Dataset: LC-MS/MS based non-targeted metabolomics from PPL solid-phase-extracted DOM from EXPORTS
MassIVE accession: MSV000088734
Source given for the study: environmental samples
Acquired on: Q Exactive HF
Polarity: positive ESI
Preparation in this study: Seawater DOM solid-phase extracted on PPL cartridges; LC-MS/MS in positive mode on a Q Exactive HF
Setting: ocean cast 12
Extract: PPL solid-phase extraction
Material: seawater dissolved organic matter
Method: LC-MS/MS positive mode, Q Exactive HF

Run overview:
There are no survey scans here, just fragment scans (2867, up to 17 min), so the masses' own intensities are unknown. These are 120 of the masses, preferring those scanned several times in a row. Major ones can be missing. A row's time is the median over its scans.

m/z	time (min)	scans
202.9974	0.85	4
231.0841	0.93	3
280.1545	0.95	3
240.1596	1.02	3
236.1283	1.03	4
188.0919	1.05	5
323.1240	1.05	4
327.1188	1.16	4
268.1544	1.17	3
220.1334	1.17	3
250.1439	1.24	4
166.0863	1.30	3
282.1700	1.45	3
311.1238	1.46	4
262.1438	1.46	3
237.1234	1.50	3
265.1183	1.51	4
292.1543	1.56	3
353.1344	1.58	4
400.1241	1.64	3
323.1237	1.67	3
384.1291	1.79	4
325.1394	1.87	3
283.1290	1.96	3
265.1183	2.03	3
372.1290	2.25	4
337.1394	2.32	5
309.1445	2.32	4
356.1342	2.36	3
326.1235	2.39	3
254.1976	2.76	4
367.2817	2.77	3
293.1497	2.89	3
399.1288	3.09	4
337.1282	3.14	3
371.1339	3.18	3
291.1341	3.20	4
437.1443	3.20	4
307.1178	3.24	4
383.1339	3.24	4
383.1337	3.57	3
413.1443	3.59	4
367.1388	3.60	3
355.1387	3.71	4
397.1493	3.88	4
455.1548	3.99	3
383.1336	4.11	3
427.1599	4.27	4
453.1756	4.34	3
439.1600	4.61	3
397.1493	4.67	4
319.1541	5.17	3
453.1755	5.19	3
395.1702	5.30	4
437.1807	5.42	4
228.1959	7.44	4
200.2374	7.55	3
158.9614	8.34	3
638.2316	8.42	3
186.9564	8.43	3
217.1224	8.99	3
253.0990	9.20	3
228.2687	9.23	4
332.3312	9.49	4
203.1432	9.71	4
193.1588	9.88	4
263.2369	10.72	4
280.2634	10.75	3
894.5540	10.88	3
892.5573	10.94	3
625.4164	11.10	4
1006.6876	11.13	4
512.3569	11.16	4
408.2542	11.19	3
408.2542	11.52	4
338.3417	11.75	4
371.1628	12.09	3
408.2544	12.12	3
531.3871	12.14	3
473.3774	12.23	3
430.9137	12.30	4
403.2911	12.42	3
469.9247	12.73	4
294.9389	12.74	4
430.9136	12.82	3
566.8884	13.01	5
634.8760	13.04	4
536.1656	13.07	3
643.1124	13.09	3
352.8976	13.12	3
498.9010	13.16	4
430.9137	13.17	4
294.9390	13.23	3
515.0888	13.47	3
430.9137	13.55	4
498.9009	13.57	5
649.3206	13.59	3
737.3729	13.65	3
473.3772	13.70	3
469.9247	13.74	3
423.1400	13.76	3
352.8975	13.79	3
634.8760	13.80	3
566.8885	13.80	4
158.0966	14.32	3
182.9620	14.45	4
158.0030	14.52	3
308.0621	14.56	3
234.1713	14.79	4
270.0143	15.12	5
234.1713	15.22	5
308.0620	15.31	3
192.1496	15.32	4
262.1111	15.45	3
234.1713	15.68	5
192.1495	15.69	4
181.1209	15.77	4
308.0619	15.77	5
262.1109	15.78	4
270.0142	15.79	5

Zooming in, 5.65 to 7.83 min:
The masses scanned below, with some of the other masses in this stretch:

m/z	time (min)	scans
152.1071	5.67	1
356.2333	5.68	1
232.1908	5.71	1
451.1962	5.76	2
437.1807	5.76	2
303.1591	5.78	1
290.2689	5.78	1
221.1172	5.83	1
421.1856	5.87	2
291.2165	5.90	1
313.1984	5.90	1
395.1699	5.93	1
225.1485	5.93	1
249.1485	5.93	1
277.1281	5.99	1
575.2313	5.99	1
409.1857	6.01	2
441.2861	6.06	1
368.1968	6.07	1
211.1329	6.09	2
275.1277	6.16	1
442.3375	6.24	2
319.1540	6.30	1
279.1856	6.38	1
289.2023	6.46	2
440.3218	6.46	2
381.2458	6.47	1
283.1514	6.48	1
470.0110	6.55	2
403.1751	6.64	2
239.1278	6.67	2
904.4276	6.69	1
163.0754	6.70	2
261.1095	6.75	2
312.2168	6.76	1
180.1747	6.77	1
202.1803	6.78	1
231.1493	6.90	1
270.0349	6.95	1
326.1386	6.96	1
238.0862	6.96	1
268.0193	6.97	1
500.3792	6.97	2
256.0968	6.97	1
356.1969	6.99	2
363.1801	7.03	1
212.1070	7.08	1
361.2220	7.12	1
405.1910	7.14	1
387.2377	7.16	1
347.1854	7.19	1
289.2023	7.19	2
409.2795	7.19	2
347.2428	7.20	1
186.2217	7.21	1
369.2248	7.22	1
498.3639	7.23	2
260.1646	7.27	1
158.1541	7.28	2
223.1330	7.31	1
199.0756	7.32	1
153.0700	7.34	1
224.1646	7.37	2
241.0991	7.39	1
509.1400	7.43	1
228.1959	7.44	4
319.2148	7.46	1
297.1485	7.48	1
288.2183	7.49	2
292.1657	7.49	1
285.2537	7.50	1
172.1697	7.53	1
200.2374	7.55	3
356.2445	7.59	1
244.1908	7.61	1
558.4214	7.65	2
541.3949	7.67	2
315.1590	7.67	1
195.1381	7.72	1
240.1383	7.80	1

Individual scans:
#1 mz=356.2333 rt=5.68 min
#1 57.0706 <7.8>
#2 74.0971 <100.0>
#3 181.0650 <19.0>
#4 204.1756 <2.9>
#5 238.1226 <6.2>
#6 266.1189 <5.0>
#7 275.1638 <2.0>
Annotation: Ion C21H30N3O2+; neutral C21H29N3O2, RDBE 9; structure open.

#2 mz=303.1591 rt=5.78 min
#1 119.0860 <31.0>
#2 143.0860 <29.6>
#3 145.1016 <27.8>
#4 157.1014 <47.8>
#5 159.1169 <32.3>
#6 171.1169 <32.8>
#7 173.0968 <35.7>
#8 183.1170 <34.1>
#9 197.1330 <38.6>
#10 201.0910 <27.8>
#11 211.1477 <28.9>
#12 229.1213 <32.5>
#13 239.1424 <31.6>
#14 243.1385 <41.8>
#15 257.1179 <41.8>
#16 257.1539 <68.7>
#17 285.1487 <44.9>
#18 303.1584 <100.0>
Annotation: The ion is C18H23O4+. Confidence 1.00.

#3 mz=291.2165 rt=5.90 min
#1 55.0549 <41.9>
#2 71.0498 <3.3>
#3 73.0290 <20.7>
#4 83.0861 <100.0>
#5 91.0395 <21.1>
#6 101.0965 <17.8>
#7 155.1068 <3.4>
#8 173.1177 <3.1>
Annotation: Ion C15H31O5+, likely [M+H]+ of C15H30O5; structure open. Confidence 0.99.

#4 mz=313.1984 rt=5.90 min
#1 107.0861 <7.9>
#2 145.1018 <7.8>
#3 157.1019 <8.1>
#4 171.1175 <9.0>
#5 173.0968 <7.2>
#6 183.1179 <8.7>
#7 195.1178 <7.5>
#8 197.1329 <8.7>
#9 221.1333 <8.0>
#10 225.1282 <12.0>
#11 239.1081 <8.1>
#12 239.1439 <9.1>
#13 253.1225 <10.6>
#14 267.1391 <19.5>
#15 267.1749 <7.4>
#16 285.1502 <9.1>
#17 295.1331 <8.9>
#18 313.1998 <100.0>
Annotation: Comes out with scan 3, and together they fit one molecule, C15H30O5, as [M+H]+ there and [M+Na]+ here. From this scan alone: Fragments with one fitting formula: 171.1175 C13H15+, 157.1019 C12H13+, 145.1018 C11H13+, 107.0861 C8H11+. Formula: undetermined. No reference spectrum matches.

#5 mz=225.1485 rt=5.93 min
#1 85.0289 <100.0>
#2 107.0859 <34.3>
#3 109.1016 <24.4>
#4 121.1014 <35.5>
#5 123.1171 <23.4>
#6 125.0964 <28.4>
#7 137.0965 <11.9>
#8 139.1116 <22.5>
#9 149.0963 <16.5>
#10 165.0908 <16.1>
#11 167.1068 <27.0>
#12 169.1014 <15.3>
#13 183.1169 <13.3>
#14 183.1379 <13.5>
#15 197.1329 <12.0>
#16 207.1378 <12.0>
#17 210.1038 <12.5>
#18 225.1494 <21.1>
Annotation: Mass differences fit H2O to 207.1378, C2H2O to 183.1379. Ion C13H21O3+, likely [M+H]+ of C13H20O3; structure open. Confidence 0.78.

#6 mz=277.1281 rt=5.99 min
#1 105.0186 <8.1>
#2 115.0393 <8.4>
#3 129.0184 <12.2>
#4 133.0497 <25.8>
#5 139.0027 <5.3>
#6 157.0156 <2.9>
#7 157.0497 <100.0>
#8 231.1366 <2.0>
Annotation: Neutral formula C12H20O7 ([M+H]+); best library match Triethyl citrate, SMILES CCOC(=O)CC(O)(CC(=O)OCC)C(=O)OCC. Compound class: Organic acids and derivatives > Carboxylic acids and derivatives.

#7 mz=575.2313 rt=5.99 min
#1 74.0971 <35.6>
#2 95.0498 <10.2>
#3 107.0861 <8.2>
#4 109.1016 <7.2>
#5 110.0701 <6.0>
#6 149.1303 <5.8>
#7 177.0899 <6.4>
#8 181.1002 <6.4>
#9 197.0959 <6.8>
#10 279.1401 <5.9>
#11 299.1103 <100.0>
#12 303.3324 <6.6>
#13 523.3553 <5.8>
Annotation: Comes out with scan 6, and the two masses fit one molecule, C12H20O7, as [M+H]+ there and [2M+Na]+ here. So this ion is probably C24H40NaO14+.

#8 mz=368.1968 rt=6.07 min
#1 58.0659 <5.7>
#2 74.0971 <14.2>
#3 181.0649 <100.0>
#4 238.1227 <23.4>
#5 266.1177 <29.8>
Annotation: Assigned product ions: 266.1177 C17H16NO2+, 181.0649 C13H9O+. Tentative composition C21H26N3O3+. Confidence 0.80.

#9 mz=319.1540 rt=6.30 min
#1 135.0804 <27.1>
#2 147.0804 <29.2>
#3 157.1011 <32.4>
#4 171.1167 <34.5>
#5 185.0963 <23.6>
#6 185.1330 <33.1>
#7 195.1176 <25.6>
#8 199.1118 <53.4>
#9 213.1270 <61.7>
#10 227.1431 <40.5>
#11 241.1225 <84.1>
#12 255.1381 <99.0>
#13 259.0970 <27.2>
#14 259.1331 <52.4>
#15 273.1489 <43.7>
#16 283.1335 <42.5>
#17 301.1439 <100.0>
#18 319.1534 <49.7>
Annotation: Fragment formulas: 301.1439 C18H21O4+, 255.1381 C17H19O2+, 241.1225 C16H17O2+. The ion is C18H23O5+. Confidence 1.00.

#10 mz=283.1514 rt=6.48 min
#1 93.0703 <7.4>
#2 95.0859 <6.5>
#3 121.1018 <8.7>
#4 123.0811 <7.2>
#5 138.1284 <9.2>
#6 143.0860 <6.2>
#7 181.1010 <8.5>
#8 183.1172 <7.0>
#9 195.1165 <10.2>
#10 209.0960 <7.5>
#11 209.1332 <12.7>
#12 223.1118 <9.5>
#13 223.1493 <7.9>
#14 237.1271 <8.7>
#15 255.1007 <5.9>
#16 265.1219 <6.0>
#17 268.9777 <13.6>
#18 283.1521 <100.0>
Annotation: Tentative composition C13H24NaO5+. This spectrum alone may not be enough to confirm it.

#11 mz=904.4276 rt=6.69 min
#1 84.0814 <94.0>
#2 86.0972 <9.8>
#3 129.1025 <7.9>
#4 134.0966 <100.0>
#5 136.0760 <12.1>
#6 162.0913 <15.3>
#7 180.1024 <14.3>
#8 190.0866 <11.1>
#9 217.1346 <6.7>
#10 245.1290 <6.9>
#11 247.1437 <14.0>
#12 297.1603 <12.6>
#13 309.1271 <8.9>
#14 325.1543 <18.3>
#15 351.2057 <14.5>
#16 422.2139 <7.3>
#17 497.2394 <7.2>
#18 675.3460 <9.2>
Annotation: Fragments with one fitting formula: 136.0760 C8H10NO+, 134.0966 C9H12N+, 129.1025 C6H13N2O+, 86.0972 C5H12N+, 84.0814 C5H10N+. Formula: undetermined. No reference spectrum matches.

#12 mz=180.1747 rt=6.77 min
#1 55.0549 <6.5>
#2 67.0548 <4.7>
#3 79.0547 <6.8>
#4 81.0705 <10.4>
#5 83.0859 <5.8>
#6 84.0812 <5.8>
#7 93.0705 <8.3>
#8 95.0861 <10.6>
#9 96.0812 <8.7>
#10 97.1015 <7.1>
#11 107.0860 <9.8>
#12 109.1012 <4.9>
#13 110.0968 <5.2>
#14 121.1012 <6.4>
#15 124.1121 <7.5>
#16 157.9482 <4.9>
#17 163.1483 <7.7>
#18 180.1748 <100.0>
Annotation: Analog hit: 12-Hydroxy lauric acid | O=C(O)CCCCCCCCCCCO | [M+H-2H2O]+ | delta -0.9840 | +HN -O. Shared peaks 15, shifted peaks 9. That gives C12H22N+. Most simply O replaced by NH (such as acid to amide), position undetermined. The scaffold is a hypothesis.

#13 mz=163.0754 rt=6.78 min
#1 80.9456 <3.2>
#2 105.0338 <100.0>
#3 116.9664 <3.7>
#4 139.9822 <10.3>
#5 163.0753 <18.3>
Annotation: The ion is C10H11O2+. Possibly formed in the source. Confidence 1.00.

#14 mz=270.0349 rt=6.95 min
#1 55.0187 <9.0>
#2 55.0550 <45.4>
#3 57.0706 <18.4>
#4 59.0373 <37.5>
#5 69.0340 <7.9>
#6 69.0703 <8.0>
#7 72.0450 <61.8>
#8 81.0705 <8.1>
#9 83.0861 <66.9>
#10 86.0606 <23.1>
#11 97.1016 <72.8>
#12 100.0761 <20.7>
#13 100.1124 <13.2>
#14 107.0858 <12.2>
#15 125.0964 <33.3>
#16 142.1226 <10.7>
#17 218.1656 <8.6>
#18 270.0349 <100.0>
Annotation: C12H13ClNO2S+ fits the precursor's mass; [M+H]+ of C12H12ClNO2S. Structure not assigned.

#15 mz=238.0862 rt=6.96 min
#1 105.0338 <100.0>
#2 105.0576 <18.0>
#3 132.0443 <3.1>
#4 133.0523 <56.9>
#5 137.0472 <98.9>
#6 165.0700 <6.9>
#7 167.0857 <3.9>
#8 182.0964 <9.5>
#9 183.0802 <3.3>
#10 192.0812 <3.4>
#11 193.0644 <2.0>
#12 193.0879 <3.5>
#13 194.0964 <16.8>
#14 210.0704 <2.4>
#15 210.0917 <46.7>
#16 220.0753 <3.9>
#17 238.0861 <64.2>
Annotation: Fragments: 210.0917 C14H12NO+, 194.0964 C14H12N+, 182.0964 C13H12N+, 105.0338 C7H5O+. The ion is C15H12NO2+. Confidence 1.00.

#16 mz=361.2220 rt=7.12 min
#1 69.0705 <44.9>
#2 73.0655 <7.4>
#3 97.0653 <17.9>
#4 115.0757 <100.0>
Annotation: Ion C18H33O7+, likely [M+H]+ of C18H32O7; structure open. Confidence 0.94.
Structure candidates for C18H32O7 [M+H]+, most likely first: 6-[6-(6-hydroxyhexanoyloxy)hexanoyloxy]hexanoic acid, O=C(O)CCCCCOC(=O)CCCCCOC(=O)CCCCCO: 16%; CCCC(O)CC(=O)OC(CCC)CC(=O)OC(CCC)CC(=O)O (in silico): 5%; something else: 79%

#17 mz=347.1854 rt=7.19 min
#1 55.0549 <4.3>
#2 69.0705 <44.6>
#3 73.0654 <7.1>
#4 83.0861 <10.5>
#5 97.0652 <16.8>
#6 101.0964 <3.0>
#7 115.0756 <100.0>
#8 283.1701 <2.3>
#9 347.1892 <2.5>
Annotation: The ion is C20H27O5+. Confidence 0.98.

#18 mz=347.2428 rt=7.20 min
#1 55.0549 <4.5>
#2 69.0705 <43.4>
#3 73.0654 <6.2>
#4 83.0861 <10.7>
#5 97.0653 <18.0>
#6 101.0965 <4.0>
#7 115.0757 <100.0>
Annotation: Fragments: 115.0757 C6H11O2+, 97.0653 C6H9O+, 83.0861 C6H11+, 69.0705 C5H9+. Tentatively 6-(6-hydroxyhexanoyloxy)hexyl 6-hydroxyhexanoate, O=C(CCCCCO)OCCCCCCOC(=O)CCCCCO or a related isomer (C18H34O6, [M+H]+). Confidence 0.52.
Structure candidates for C18H34O6 [M+H]+, most likely first: 6-(6-hydroxyhexanoyloxy)hexyl 6-hydroxyhexanoate, O=C(CCCCCO)OCCCCCCOC(=O)CCCCCO: 31%; O=C(CCCCCO)OCCCCCC(=O)OCCCCCCO (in silico): 3%; something else: 66%

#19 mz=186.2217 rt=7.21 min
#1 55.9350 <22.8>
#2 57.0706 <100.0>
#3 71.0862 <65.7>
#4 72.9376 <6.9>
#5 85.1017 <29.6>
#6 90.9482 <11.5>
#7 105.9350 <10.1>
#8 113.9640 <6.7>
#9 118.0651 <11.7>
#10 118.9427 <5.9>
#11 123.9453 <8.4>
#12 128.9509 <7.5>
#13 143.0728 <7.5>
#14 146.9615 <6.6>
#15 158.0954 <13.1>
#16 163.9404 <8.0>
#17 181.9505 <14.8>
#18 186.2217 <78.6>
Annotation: Fragments: 71.0862 C5H11+, 57.0706 C4H9+. The ion is C12H28N+. Confidence 1.00. Class: Organonitrogen compounds.

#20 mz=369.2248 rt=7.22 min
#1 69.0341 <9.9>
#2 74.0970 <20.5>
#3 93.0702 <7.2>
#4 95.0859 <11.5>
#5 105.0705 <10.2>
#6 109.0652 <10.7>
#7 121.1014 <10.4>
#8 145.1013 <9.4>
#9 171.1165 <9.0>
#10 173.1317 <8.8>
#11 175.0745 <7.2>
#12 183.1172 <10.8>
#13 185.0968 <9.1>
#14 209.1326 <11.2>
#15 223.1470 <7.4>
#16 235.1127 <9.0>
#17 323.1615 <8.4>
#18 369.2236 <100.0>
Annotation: Appears at about the same time as scan 18, and the two masses fit one molecule, C18H34O6, as [M+H]+ there and [M+Na]+ here. Without that clue: Fragments with one fitting formula: 121.1014 C9H13+, 109.0652 C7H9O+, 105.0705 C8H9+, 95.0859 C7H11+, 74.0970 C4H12N+. Formula: undetermined. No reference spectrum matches.

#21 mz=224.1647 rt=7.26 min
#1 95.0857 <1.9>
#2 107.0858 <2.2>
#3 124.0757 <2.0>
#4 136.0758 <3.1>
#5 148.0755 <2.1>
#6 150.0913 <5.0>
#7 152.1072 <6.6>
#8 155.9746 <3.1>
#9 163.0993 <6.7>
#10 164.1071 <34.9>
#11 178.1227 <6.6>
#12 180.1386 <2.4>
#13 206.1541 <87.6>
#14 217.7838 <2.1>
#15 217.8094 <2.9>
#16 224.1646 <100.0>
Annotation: Ion C13H22NO2+, likely [M+H]+ of C13H21NO2; structure open. Confidence 0.85.

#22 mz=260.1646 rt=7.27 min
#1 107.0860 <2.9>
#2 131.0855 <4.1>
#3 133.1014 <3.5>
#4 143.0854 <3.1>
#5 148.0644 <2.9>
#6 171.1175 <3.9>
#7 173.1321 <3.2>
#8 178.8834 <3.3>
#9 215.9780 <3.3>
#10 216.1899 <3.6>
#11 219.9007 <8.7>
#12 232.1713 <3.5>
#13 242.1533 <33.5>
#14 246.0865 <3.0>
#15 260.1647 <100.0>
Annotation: Mass differences fit CO to 232.1713. Assigned ions: 171.1175 C13H15+, 131.0855 C10H11+. Tentative composition C16H22NO2+.

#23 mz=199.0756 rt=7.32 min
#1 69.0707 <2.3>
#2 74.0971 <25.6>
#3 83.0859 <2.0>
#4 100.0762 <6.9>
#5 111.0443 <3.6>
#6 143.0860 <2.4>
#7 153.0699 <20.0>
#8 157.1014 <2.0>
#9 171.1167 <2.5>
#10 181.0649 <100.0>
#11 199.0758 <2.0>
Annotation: Fragment formulas: 181.0649 C13H9O+, 153.0699 C12H9+. Ion C13H11O2+, likely [M+H]+ of C13H10O2; structure open. Confidence 0.98.
Structure candidates for C13H10O2 [M+H]+, most likely first: Xanthydrol, OC1c2ccccc2Oc2ccccc21: 5%; 4-phenylbenzoic-acid, O=C(O)c1ccc(-c2ccccc2)cc1: 4%; 2-phenylbenzoic acid, O=C(O)c1ccccc1-c1ccccc1: 3%; something else: 88%

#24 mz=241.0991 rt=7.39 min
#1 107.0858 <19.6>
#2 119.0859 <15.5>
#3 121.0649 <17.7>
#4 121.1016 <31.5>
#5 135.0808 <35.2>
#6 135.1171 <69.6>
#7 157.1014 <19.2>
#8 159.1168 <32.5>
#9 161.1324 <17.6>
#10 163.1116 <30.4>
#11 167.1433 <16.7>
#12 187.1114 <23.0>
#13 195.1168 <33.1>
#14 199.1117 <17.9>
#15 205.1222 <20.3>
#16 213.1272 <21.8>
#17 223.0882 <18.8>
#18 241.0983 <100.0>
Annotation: Fragment formulas: 135.1171 C10H15+, 135.0808 C9H11O+. The ion is C13H18ClO2+. Confidence 0.99.

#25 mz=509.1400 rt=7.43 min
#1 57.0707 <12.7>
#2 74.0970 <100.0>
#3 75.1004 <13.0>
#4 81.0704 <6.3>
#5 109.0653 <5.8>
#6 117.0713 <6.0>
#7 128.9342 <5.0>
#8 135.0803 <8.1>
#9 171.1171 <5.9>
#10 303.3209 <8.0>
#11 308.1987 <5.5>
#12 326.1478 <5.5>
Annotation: Fragments with one fitting formula: 171.1171 C13H15+, 109.0653 C7H9O+, 81.0704 C6H9+, 74.0970 C4H12N+. Formula: undetermined. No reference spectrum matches.

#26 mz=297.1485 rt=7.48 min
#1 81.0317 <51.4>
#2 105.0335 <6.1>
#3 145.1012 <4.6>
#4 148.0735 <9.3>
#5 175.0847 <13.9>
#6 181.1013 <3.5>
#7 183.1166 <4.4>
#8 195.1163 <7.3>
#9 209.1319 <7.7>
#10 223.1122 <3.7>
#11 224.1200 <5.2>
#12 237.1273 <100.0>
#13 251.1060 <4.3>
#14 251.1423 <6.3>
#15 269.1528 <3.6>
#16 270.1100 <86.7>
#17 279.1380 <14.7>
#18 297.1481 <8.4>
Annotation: Mass differences fit H2O to 279.1380, C2H4O2 to 237.1273. Assigned product ions: 279.1380 C19H19O2+, 237.1273 C17H17O+, 145.1012 C11H13+, 105.0335 C7H5O+. Tentative composition C19H21O3+.

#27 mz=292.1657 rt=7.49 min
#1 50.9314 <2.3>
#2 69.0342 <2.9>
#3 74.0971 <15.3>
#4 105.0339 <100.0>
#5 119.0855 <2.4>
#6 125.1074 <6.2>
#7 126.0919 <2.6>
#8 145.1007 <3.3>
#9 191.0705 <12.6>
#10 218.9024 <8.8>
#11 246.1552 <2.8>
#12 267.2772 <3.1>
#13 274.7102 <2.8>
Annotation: Assigned ions: 191.0705 C11H11O3+, 105.0339 C7H5O+, 74.0971 C4H12N+. Tentative composition C15H22N3O3+. Confidence 0.56.

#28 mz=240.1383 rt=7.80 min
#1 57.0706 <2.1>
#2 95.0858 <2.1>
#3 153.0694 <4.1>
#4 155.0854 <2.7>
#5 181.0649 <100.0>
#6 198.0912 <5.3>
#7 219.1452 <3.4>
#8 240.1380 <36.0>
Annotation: Fragment formulas: 198.0912 C13H12NO+, 181.0649 C13H9O+. The ion is C16H18NO+. Confidence 0.99.

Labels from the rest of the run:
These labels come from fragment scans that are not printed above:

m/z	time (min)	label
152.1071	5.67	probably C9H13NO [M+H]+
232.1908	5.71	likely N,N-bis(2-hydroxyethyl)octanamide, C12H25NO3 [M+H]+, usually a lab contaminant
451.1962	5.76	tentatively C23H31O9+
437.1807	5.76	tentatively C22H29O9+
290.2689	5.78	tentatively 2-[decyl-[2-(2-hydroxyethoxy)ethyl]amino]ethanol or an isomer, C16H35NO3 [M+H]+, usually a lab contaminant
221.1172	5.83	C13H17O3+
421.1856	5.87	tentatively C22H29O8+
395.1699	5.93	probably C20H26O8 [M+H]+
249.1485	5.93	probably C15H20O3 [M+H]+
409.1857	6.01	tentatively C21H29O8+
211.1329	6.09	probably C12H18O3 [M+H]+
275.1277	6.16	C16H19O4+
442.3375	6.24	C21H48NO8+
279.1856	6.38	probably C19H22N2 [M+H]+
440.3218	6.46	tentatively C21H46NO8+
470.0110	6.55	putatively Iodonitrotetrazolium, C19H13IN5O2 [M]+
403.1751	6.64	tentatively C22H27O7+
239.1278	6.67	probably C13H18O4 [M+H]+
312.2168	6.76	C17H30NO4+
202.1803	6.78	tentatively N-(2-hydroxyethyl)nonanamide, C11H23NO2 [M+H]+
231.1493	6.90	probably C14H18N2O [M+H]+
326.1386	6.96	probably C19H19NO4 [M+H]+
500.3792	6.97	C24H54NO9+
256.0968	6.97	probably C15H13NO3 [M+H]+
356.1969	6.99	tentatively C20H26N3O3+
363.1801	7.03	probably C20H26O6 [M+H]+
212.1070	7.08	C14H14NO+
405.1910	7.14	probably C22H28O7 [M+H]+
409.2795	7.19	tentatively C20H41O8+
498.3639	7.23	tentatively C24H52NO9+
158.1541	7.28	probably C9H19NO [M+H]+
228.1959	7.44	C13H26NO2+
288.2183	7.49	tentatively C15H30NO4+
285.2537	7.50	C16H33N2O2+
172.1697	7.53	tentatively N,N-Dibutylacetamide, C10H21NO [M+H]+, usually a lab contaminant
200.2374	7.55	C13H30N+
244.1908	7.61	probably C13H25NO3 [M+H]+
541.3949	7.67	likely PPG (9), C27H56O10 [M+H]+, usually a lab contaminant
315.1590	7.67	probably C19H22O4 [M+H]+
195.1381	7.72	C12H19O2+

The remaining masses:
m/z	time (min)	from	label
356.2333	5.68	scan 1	C21H30N3O2+
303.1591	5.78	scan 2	C18H23O4+
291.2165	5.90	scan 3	probably C15H30O5 [M+H]+
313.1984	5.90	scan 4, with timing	probably [M+Na]+ of the molecule that gives 291.2165 (C15H30O5)
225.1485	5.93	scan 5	probably C13H20O3 [M+H]+
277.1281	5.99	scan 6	putatively Triethyl citrate, C12H20O7 [M+H]+, usually a lab contaminant
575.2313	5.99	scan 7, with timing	probably [2M+Na]+ of the molecule that gives 277.1281 (putatively Triethyl citrate), usually a lab contaminant
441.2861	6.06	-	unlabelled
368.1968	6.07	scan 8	tentatively C21H26N3O3+
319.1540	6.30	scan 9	C18H23O5+
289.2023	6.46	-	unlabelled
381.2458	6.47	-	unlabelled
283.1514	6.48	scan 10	tentatively C13H24NaO5+
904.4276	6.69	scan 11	unlabelled
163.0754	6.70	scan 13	C10H11O2+
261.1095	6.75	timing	probably [M+Na]+ of the molecule that gives 239.1278 (C13H18O4)
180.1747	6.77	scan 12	C12H22N+
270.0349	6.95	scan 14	probably C12H12ClNO2S [M+H]+
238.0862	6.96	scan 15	C15H12NO2+
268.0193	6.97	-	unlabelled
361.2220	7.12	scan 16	probably C18H32O7 [M+H]+
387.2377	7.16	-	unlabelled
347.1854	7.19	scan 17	C20H27O5+
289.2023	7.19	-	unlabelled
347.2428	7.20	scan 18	tentatively 6-(6-hydroxyhexanoyloxy)hexyl 6-hydroxyhexanoate or an isomer, C18H34O6 [M+H]+
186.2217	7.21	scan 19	C12H28N+
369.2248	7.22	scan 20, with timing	probably [M+Na]+ of the molecule that gives 347.2428 (C18H34O6)
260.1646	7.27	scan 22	tentatively C16H22NO2+
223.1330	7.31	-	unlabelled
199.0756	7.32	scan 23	probably C13H10O2 [M+H]+
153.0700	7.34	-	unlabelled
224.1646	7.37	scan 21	probably C13H21NO2 [M+H]+
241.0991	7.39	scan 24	C13H18ClO2+
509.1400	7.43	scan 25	unlabelled
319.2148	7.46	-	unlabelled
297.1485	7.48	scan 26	tentatively C19H21O3+
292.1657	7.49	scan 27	tentatively C15H22N3O3+
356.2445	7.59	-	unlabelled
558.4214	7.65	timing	probably [M+NH4]+ of the molecule that gives 541.3949 (likely PPG (9)), usually a lab contaminant
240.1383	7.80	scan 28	C16H18NO+

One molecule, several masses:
- At 5.90 min, 2 masses probably come from one molecule, C15H30O5: 291.2165 [M+H]+ and 313.1984 [M+Na]+.
- At 5.99 min, 2 masses probably come from one molecule, putatively Triethyl citrate (C12H20O7), usually a lab contaminant: 277.1281 [M+H]+ and 575.2313 [2M+Na]+.
- At 6.67 min, 2 masses probably come from one molecule, C13H18O4: 239.1278 [M+H]+ and 261.1095 [M+Na]+.
- At 7.20 min, 2 masses probably come from one molecule, tentatively 6-(6-hydroxyhexanoyloxy)hexyl 6-hydroxyhexanoate or an isomer (C18H34O6): 347.2428 [M+H]+ and 369.2248 [M+Na]+.
- At 7.67 min, 2 masses probably come from one molecule, likely PPG (9) (C27H56O10), usually a lab contaminant: 541.3949 [M+H]+ and 558.4214 [M+NH4]+.